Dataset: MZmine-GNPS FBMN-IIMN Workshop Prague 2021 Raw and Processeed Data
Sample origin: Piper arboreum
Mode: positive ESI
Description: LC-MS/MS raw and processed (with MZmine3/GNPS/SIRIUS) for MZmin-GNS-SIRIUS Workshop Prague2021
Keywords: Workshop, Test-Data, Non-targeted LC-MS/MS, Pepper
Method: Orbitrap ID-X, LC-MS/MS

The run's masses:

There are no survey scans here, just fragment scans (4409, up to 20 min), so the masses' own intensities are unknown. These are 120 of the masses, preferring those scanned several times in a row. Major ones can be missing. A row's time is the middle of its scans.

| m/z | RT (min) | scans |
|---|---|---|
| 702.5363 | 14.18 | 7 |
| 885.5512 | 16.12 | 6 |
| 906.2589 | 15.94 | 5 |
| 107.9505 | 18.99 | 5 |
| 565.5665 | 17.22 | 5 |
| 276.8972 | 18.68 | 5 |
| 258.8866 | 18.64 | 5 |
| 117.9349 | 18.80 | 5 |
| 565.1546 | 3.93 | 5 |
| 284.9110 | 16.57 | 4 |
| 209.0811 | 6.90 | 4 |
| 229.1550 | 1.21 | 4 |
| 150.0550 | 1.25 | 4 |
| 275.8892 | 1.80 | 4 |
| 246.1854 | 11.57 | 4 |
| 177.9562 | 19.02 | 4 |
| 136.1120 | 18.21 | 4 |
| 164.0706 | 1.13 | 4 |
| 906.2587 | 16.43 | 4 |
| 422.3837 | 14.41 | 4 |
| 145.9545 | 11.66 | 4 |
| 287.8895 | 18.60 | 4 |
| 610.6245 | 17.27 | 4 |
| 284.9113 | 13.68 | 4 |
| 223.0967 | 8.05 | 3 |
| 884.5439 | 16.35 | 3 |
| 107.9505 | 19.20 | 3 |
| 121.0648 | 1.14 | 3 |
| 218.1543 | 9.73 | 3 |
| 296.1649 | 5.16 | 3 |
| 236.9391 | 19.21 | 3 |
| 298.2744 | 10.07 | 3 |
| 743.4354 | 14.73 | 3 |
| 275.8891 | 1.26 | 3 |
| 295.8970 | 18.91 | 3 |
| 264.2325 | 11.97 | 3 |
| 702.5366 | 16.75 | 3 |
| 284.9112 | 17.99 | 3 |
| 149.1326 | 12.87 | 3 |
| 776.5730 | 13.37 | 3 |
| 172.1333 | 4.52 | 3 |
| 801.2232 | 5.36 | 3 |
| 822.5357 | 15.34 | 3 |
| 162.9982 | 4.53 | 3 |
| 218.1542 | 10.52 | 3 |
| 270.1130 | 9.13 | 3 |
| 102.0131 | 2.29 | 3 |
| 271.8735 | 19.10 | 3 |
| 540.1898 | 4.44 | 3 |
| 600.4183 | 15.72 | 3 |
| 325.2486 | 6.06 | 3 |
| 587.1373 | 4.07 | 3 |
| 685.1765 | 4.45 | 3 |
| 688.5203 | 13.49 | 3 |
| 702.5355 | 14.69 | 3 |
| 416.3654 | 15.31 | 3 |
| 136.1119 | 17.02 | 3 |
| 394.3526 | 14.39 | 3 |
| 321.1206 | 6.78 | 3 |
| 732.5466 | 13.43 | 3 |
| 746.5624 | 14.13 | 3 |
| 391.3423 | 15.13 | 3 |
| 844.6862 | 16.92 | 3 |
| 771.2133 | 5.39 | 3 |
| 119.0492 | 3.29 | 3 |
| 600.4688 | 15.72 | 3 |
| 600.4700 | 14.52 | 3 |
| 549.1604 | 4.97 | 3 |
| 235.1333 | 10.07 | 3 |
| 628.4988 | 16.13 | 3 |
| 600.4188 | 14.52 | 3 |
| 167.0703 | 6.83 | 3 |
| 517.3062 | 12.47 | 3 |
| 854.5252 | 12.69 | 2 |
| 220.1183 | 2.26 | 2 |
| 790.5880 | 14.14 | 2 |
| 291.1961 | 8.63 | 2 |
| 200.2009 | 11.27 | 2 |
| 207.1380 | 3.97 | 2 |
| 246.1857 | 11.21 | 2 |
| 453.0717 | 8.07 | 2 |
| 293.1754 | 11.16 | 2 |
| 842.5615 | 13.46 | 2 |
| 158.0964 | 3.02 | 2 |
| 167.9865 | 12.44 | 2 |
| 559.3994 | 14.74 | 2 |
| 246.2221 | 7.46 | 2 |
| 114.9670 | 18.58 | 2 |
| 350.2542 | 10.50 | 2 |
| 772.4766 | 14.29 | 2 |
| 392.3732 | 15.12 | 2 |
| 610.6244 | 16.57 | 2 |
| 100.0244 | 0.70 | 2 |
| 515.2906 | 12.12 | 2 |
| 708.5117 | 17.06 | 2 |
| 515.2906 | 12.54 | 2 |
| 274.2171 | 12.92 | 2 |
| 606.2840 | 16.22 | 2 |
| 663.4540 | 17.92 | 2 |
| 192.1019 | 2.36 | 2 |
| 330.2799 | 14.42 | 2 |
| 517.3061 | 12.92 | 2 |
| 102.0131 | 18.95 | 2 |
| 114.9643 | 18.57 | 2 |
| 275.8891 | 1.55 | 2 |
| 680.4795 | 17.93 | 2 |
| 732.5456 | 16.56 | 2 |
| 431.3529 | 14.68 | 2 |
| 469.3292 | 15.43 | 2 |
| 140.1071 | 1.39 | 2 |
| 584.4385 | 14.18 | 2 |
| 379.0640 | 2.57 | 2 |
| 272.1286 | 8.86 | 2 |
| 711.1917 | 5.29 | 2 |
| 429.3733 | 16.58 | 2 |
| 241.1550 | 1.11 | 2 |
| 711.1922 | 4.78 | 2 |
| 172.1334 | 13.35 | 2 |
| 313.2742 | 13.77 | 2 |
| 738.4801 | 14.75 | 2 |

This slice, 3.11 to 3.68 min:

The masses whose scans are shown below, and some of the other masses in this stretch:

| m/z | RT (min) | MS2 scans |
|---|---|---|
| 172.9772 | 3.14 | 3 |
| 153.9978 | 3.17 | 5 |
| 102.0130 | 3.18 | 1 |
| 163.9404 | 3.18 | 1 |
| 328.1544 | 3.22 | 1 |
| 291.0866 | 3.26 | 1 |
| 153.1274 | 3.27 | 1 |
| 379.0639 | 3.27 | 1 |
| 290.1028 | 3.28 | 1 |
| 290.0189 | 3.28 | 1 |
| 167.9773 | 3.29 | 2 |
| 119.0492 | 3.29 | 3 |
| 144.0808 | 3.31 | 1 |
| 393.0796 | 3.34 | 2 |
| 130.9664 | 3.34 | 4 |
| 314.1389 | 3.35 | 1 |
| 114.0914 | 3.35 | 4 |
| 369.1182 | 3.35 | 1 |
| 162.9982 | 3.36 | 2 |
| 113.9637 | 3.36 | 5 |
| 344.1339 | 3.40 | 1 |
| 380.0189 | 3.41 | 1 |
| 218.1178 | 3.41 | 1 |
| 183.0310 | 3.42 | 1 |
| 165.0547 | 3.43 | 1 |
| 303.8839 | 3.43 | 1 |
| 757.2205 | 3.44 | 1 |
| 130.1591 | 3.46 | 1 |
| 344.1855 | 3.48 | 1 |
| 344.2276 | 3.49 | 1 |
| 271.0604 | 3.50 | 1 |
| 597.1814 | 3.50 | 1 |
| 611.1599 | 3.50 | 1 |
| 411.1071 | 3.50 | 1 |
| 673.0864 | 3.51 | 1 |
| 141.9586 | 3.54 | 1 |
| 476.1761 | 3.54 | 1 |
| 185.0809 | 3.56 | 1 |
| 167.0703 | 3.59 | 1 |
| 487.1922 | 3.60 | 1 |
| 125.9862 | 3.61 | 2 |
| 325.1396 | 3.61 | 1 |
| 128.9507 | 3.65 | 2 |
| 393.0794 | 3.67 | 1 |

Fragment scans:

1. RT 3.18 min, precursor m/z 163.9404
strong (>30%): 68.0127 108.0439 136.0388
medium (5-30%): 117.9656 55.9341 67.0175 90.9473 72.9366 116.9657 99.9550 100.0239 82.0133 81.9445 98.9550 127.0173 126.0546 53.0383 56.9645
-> Likely iron adduct ion: FeC2H4O5+.

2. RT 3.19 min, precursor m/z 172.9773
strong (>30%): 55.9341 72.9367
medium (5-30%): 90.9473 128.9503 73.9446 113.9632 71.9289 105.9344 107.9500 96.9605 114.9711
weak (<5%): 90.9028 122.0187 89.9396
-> Reads as inorganic or metal-containing ion.

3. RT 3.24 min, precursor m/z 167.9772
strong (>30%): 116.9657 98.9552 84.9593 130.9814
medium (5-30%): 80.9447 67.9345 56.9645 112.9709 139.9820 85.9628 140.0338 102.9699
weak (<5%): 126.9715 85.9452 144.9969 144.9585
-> Reads as inorganic or metal-containing ion.

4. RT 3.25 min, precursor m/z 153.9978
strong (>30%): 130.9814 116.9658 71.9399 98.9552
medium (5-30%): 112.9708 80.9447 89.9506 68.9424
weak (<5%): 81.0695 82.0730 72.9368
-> Reads as inorganic or metal-containing ion.

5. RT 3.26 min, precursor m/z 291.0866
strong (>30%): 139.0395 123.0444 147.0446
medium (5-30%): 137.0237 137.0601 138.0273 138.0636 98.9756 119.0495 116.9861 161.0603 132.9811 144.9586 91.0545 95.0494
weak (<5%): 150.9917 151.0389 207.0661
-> The ion is C15H15O6+.

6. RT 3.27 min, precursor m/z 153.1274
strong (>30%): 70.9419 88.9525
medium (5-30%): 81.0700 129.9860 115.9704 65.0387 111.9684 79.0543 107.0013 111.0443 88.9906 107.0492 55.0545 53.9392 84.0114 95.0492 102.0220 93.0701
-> Ion formula probably C10H17O+. This spectrum alone may not be enough to confirm it. Some main peaks are unassigned, so the spectrum may be mixed.

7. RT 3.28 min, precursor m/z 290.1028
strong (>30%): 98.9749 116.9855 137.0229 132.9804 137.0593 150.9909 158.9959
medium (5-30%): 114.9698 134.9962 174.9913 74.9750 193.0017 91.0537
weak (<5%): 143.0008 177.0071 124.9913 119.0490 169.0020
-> Ion formula probably C15H16NO5+. Some main peaks are unassigned, so the spectrum may be mixed.

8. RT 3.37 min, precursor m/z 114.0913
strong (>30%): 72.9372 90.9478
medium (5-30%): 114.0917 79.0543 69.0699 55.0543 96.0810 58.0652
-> The ion is C6H12NO+. Some main peaks are unassigned, so the spectrum may be mixed.

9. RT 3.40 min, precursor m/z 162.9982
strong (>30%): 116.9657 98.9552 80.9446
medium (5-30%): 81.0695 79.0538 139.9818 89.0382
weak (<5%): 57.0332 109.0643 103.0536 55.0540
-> Reads as inorganic or metal-containing ion. This scan alone may not settle the call.

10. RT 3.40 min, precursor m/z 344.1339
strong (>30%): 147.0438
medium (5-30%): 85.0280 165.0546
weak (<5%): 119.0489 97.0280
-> Tentatively Coumaroyl Hexoside, O=C(C=Cc1ccc(O)cc1)OC1OC(CO)C(O)C(O)C1O or a related isomer (C15H18O8, [M+NH4]+). Likely class: Cinnamic acids and derivatives.
Assigned peaks:
  85.0280: C4H5O2+
  119.0489: C8H7O+
  147.0438: C9H7O2+
  165.0546: C9H9O3+

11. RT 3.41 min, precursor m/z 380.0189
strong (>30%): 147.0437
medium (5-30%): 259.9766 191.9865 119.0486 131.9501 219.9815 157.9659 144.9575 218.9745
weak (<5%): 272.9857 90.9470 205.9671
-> Reads as inorganic or metal-containing ion.

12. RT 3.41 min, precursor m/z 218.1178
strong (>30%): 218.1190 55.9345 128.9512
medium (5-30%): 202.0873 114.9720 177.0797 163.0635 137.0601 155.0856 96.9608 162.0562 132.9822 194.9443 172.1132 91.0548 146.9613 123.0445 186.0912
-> Losses from the precursor: CH4O to 186.0912. By mass alone: 155.0856 C12H11+. No formula scored well. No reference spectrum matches.

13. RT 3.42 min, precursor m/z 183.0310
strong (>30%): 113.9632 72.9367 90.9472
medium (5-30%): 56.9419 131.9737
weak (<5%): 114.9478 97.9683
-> Reads as inorganic or metal-containing ion.

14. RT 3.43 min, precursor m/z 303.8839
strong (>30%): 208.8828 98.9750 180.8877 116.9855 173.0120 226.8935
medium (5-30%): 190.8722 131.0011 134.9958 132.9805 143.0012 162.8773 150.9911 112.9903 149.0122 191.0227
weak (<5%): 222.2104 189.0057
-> Reads as inorganic or metal-containing ion. This scan alone may not settle the call.

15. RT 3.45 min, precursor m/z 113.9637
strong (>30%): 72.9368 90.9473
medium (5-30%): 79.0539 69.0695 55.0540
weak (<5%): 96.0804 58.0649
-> Likely iron adduct ion: FeC2H4NO+.

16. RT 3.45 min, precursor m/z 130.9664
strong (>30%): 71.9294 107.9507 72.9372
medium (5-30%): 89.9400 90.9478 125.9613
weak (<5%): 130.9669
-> Reads as inorganic or metal-containing ion.

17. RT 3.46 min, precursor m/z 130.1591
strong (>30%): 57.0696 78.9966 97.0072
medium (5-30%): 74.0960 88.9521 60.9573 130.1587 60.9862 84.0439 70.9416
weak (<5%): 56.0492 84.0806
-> Ion formula probably C8H20N+. Some main peaks are unassigned, so the spectrum may be mixed.

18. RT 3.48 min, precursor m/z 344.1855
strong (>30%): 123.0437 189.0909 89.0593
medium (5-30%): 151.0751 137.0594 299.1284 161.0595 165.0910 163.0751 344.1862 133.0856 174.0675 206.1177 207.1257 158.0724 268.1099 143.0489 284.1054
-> Likely formula C20H26NO4 ([M]+, ion C20H26NO4+). Likely class: Isoquinolines and derivatives.
Candidates for C20H25NO4 [M]+, with the chance of each:
  COc1cc2c(cc1OC)C(Cc1ccc([O-])c(O)c1)[N+](C)(C)CC2 (in silico): 11%
  none of these: 89%
Assigned peaks:
  123.0437: C7H7O2+
  137.0594: C8H9O2+
  143.0489: C10H7O+
  151.0751: C9H11O2+
  161.0595: C10H9O2+
  163.0751: C10H11O2+
  165.0910: C10H13O2+
  174.0675: C11H10O2+•
  189.0909: C12H13O2+
  206.1177: C12H16NO2+
  344.1862: C20H26NO4+ precursor

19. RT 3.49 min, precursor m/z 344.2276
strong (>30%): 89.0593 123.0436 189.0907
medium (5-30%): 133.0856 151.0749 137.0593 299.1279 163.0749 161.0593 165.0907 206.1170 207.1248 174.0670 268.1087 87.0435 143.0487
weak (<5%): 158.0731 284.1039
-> Ion formula probably C14H34NO8+. Another ion of the same compound would help confirm this.
Assigned peaks:
  87.0435: C4H7O2+
  89.0593: C4H9O2+
  123.0436: C7H7O2+
  133.0856: C6H13O3+
  137.0593: C8H9O2+
  143.0487: C10H7O+
  151.0749: C9H11O2+
  161.0593: C10H9O2+
  163.0749: C10H11O2+
  165.0907: C10H13O2+
  189.0907: C12H13O2+

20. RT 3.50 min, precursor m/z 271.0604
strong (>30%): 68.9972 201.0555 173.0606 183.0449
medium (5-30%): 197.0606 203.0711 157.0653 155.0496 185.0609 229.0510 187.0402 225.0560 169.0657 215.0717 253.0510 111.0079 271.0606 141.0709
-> The ion is C15H11O5+. Another ion of the same compound would help confirm this.

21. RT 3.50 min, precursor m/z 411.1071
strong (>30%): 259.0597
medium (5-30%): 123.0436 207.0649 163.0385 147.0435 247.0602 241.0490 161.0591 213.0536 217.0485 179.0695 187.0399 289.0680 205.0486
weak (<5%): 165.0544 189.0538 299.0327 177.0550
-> Likely formula C22H18O8 ([M+H]+, ion C22H19O8+).
Assigned peaks:
  123.0436: C7H7O2+
  147.0435: C9H7O2+
  161.0591: C10H9O2+
  163.0385: C9H7O3+
  165.0544: C9H9O3+
  179.0695: C10H11O3+
  205.0486: C11H9O4+
  207.0649: C11H11O4+
  213.0536: C13H9O3+
  217.0485: C12H9O4+
  241.0490: C14H9O4+
  247.0602: C13H11O5+
  259.0597: C14H11O5+

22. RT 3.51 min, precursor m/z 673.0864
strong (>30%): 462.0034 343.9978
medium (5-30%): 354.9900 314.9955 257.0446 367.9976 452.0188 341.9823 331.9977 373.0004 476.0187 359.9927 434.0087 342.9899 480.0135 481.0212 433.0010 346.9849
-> Formula candidates: C19H30O24P+, score 0.14; C30H25O16S+, score 0.09; C24H26NaO21+, score 0.09. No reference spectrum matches.

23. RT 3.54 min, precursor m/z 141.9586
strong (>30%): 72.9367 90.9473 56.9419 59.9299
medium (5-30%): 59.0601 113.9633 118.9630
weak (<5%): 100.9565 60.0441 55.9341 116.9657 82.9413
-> Reads as inorganic or metal-containing ion.

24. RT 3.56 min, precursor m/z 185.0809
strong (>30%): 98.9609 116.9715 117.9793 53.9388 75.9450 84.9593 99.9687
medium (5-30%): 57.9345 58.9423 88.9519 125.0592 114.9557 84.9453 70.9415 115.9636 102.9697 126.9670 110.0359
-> Ion formula probably C9H13O4+. This spectrum alone may not be enough to confirm it. Some main peaks are unassigned, so the spectrum may be mixed.

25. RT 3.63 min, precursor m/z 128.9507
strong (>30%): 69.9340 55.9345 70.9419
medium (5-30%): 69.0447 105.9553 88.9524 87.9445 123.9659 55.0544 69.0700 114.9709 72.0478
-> Reads as inorganic or metal-containing ion.

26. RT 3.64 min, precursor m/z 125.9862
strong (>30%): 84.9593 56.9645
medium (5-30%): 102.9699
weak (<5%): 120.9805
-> Reads as inorganic or metal-containing ion.

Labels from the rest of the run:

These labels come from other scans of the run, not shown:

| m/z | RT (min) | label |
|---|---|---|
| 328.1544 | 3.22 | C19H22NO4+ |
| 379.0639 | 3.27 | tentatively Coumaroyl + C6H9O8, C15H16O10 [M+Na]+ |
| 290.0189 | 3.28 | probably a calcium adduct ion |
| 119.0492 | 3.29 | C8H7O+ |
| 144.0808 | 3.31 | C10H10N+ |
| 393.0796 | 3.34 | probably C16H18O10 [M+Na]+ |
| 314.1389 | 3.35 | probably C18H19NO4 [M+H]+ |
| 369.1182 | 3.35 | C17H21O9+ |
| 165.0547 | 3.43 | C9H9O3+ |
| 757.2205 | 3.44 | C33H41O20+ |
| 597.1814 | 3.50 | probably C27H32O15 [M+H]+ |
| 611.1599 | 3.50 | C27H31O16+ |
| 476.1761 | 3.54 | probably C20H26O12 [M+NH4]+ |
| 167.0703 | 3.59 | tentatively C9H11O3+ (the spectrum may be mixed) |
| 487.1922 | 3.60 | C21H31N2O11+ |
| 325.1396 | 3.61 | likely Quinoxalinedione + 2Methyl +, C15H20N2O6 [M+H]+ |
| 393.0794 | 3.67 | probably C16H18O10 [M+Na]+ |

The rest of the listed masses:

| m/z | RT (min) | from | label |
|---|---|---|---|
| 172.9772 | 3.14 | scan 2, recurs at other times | probably an inorganic or metal-containing ion (perhaps background, or a peak's tail) |
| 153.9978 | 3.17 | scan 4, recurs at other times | probably an inorganic or metal-containing ion (perhaps background, or a peak's tail) |
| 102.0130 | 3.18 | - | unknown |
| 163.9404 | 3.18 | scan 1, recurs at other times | probably an iron adduct ion (perhaps background, or a peak's tail) |
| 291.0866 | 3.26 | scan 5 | probably C15H15O6+ |
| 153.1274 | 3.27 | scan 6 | tentatively C10H17O+ (the spectrum may be mixed) |
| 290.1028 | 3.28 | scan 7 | tentatively C15H16NO5+ (the spectrum may be mixed) |
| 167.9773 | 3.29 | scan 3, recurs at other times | probably an inorganic or metal-containing ion (perhaps background, or a peak's tail) |
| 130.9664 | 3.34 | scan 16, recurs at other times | probably an inorganic or metal-containing ion (perhaps background, or a peak's tail) |
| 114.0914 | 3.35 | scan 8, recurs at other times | probably C6H12NO+ (the spectrum may be mixed) (perhaps background, or a peak's tail) |
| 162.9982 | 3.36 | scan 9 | probably an inorganic or metal-containing ion |
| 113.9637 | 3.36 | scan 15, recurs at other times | probably an iron adduct ion (perhaps background, or a peak's tail) |
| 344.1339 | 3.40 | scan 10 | tentatively Coumaroyl Hexoside or an isomer, C15H18O8 [M+NH4]+ |
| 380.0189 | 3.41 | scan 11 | probably an inorganic or metal-containing ion |
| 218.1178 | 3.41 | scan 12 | unknown |
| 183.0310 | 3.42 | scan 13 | probably an inorganic or metal-containing ion |
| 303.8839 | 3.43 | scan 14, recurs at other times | probably an inorganic or metal-containing ion (perhaps background, or a peak's tail) |
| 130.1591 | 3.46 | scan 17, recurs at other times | tentatively C8H20N+ (the spectrum may be mixed) (perhaps background, or a peak's tail) |
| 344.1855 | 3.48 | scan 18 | probably C20H26NO4 [M]+ |
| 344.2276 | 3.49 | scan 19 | tentatively C14H34NO8+ |
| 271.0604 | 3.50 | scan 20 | probably C15H11O5+ |
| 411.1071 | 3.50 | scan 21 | probably C22H18O8 [M+H]+ |
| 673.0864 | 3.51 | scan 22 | unknown |
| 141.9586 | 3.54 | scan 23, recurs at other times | probably an inorganic or metal-containing ion (perhaps background, or a peak's tail) |
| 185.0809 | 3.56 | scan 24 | tentatively C9H13O4+ (the spectrum may be mixed) |
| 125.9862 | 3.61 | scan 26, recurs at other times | probably an inorganic or metal-containing ion (perhaps background, or a peak's tail) |
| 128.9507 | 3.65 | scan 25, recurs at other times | probably an inorganic or metal-containing ion (perhaps background, or a peak's tail) |